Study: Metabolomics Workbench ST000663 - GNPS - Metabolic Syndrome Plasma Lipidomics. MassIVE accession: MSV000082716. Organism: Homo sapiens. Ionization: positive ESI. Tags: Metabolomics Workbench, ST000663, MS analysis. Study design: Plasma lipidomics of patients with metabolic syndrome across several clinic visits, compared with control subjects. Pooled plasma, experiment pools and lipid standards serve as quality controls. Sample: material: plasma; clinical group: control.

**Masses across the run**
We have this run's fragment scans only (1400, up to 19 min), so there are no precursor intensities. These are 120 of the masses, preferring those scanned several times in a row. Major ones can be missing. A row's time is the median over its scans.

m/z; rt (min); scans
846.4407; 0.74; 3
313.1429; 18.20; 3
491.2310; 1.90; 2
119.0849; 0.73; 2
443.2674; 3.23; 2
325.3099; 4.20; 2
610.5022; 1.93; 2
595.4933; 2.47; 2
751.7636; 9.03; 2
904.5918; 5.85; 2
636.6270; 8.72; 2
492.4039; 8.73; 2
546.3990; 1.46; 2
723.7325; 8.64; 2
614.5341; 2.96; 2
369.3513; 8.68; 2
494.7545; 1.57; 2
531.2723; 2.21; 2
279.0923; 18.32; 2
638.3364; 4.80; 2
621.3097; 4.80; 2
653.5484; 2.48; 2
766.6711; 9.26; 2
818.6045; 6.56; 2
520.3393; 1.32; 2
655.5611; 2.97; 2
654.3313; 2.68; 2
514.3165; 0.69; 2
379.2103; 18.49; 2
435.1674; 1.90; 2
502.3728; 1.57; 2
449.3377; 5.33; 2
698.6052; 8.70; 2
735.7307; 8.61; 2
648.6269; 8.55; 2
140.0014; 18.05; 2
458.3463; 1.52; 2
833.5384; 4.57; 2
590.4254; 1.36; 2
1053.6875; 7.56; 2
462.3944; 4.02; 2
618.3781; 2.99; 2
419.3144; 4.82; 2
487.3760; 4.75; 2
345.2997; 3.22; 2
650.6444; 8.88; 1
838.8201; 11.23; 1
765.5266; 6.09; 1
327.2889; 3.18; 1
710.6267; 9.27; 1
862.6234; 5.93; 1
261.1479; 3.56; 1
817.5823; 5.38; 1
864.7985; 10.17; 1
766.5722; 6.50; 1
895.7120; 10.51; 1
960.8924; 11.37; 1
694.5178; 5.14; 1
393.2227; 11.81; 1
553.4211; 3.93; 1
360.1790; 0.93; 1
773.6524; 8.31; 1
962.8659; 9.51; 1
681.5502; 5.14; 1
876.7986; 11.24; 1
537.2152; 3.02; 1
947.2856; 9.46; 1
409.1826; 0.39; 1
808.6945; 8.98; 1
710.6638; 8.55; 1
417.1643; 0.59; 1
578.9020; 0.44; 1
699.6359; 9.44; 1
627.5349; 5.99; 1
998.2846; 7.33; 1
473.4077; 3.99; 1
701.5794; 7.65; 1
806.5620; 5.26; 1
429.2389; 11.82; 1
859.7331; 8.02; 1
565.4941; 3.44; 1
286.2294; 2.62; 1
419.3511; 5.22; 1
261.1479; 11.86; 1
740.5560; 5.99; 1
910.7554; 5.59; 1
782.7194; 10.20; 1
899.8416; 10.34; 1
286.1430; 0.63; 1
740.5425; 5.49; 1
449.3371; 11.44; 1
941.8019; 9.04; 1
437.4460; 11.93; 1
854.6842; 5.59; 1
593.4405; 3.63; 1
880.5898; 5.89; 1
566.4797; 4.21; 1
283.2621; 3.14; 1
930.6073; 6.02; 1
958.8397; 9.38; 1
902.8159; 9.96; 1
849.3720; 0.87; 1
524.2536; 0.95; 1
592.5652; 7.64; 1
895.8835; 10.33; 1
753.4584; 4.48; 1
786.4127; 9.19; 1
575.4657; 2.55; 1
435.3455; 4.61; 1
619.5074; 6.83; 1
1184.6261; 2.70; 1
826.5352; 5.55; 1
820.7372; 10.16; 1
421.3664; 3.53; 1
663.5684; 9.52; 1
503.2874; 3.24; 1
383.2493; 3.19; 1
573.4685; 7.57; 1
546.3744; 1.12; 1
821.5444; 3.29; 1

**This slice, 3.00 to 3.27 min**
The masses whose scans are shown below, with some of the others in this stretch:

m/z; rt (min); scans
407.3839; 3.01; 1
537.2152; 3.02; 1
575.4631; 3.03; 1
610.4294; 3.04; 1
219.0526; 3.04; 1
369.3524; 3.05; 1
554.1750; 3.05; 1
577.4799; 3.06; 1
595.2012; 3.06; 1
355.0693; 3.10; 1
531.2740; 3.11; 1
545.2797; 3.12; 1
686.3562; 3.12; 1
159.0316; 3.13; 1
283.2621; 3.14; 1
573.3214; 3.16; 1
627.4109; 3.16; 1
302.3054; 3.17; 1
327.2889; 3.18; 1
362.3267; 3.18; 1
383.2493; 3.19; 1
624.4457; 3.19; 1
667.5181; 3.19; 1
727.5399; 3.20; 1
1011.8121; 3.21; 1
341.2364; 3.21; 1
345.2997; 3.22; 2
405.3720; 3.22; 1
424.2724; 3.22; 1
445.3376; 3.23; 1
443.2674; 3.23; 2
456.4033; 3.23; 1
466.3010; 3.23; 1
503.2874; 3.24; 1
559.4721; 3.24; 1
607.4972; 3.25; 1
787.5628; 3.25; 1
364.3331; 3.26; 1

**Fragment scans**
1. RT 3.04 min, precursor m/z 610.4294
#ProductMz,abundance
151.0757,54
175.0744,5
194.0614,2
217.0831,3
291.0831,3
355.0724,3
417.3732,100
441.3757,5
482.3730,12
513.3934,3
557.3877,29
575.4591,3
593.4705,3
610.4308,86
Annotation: Likely formula C34H56O8 ([M+NH4]+, ion C34H60NO8+). Estimated probability 1.00. Likely class: Prenol lipids.
Peak assignments: 151.0757 C9H11O2+; 417.3732 C28H49O2+; 441.3757 C30H49O2+; 610.4308 precursor
Chance of each structure for C34H56O8 [M+NH4]+: Cc1c(OC2OC(C(=O)O)C(O)C(O)C2O)cc2c(c1C)OC(C)(CCCC(C)CCCC(C)CCCC(C)C)CC2 (in silico) 0.19; none of these 0.81

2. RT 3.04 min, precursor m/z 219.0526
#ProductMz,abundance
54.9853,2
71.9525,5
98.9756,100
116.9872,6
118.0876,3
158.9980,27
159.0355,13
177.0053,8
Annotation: Reads as metal adduct ion. Estimated probability 0.60.

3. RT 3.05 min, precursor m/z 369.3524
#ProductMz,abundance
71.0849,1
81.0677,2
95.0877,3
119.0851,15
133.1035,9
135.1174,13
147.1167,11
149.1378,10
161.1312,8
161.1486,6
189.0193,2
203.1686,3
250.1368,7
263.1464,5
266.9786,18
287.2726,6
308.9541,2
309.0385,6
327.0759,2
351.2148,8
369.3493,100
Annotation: By mass alone: 147.1167 C11H15+, 135.1174 C10H15+, 119.0851 C9H11+, 71.0849 C5H11+. No formula scored well. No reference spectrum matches.

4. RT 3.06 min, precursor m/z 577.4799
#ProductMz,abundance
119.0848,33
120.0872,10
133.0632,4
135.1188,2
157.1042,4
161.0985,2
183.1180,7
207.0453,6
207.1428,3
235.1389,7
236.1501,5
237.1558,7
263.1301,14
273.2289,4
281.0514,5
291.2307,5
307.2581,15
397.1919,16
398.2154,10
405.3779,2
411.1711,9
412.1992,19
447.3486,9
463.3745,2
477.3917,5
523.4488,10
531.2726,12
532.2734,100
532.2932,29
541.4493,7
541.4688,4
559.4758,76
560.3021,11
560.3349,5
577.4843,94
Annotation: Tentative composition C36H65O5+. A better scan would help confirm this.

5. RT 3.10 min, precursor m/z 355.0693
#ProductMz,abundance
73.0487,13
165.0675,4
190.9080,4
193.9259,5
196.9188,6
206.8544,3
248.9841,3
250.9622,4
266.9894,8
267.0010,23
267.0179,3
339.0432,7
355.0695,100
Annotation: Reads as siloxane background ion. A better scan would help confirm this. Estimated probability 0.93.

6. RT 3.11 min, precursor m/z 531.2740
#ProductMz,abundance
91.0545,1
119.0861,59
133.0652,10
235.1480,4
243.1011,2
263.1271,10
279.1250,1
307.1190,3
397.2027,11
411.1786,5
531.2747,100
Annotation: Tentative composition C33H39O6+. This ion alone may not settle the call. Estimated probability 0.76.
Peak assignments: 119.0861 C9H11+; 133.0652 C9H9O+; 235.1480 C18H19+; 263.1271 C15H19O4+; 307.1190 C16H19O6+; 397.2027 C24H29O5+; 531.2747 precursor

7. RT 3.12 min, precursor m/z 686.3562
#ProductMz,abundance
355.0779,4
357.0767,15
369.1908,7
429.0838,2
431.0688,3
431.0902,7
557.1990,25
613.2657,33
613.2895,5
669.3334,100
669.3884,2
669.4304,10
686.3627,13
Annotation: Precursor loses NH3 to 669.3334. Ranked ion formulas (unconfirmed): C41H47F3N3O3+, score 0.09. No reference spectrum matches.

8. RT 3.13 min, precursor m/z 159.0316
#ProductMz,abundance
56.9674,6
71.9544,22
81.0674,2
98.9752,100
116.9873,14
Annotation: Reads as inorganic or metal-containing ion. Estimated probability 0.80.

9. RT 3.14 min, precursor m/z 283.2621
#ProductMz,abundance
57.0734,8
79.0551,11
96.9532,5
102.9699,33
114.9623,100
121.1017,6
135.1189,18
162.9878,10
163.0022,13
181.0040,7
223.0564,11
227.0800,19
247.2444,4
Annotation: Tentative composition C18H35O2+. A better scan would help confirm this. Much of the strong signal is not assigned to this ion.

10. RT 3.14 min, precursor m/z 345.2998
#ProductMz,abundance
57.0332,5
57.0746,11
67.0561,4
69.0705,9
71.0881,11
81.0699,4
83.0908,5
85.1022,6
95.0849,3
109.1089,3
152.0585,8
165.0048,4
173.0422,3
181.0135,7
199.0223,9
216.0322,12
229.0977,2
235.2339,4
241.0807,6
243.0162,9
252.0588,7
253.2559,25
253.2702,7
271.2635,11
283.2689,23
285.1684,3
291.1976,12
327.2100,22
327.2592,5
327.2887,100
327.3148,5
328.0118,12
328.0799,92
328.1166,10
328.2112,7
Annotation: Likely formula C20H40O4 ([M+H]+, ion C20H41O4+). Much of the strong signal is not assigned to this ion.

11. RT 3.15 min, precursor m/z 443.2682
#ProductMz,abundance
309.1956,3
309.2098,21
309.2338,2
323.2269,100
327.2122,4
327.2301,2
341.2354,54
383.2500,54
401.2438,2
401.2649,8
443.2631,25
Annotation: Precursor loses C2H4O2 to 383.2500. Ranked ion formulas (unconfirmed): C21H39N4O4S+, score 0.12. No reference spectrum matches.

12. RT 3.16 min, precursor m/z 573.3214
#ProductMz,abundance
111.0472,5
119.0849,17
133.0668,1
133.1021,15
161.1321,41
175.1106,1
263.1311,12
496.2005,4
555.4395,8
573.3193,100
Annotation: By mass alone: 161.1321 C12H17+, 133.1021 C10H13+. No formula scored well. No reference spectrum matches.

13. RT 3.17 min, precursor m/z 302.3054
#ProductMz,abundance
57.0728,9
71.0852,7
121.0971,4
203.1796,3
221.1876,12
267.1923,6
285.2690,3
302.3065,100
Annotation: Tentative composition C18H40NO2+.

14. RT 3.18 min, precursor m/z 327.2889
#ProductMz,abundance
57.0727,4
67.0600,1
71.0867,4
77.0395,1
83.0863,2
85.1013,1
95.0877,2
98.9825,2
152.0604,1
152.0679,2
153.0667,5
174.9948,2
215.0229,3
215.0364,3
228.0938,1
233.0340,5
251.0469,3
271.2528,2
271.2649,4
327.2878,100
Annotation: By mass alone: 85.1013 C6H13+, 83.0863 C6H11+, 77.0395 C6H5+. No formula scored well. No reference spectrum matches.

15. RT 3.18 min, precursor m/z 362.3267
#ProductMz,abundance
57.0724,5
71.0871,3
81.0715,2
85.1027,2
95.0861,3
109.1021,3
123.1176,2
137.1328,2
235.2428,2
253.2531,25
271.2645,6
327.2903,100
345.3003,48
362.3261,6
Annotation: Appears at about the same time as scan 10, and the two masses fit one molecule, C20H40O4, as [M+H]+ there and [M+NH4]+ here. Likely the lipid MG 17:0 (C20H40O4, [M+NH4]+). Estimated probability 0.83.
Peak assignments: 253.2531 C17H33O+; 271.2645 C17H35O2+ loss of C3H9NO2; 327.2903 C20H39O3+ loss of H2O + NH3; 345.3003 C20H41O4+ loss of NH3; 362.3261 precursor

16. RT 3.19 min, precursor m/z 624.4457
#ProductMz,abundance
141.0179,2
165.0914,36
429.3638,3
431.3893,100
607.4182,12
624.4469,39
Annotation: Likely formula C35H58O8 ([M+NH4]+, ion C35H62NO8+). Estimated probability 1.00. Likely class: Prenol lipids.
Peak assignments: 165.0914 C10H13O2+; 431.3893 C29H51O2+; 624.4469 precursor
Chance of each structure for C35H58O8 [M+NH4]+: Cc1c(C)c2c(c(C)c1OC1OC(C(=O)O)C(O)C(O)C1O)CCC(C)(CCCC(C)CCCC(C)CCCC(C)C)O2 (in silico) 0.23; none of these 0.77

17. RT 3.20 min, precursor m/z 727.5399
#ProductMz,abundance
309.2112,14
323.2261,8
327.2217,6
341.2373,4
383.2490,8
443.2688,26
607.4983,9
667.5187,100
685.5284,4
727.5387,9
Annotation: Ranked ion formulas (unconfirmed): C38H81O8P2+, score 0.16. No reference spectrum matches.

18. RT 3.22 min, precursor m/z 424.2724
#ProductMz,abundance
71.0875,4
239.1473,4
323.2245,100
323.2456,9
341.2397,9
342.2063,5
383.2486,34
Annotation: No formula scored well. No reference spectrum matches.

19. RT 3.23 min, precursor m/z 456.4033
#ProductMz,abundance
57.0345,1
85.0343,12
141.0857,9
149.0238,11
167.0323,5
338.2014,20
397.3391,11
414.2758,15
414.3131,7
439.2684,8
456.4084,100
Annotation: Tentative composition C27H54NO4+.

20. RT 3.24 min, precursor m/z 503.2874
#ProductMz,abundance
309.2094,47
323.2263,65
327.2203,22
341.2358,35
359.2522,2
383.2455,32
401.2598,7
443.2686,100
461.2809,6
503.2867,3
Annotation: Precursor loses C2H4O2 to 443.2686, C6H10O5 to 341.2358, C6H12O6 to 323.2263. No formula scored well. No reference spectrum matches.

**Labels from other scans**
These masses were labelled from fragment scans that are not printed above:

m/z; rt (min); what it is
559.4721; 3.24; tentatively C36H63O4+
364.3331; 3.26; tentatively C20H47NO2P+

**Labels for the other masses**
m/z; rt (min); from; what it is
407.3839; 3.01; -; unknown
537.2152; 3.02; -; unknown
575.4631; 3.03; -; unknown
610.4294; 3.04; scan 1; probably C34H56O8 [M+NH4]+
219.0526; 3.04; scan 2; probably a metal adduct ion
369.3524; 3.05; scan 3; unknown
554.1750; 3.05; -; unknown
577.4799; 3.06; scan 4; tentatively C36H65O5+
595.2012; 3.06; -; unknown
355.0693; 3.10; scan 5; probably a siloxane background ion
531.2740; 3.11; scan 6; tentatively C33H39O6+
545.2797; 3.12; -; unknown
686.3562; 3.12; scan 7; unknown
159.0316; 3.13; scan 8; probably an inorganic or metal-containing ion
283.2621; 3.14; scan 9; tentatively C18H35O2+ (the spectrum may be mixed)
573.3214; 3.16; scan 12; unknown
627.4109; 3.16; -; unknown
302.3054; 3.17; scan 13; tentatively C18H40NO2+
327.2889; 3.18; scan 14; unknown
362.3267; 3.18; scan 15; likely MG 17:0, C20H40O4 [M+NH4]+
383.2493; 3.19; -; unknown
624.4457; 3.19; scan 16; probably C35H58O8 [M+NH4]+
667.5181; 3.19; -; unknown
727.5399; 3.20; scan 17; unknown
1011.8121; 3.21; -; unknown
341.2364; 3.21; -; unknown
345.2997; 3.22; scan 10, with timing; probably [M+H]+ of the molecule that gives 362.3267 (likely MG 17:0)
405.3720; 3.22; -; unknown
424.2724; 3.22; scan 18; unknown
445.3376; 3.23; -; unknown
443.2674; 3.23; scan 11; unknown
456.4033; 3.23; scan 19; tentatively C27H54NO4+
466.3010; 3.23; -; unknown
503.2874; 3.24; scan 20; unknown
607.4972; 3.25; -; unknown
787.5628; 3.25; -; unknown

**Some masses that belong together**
- At 3.18 min, 2 masses probably come from one molecule, likely MG 17:0 (C20H40O4): 362.3267 [M+NH4]+ and 345.2997 [M+H]+.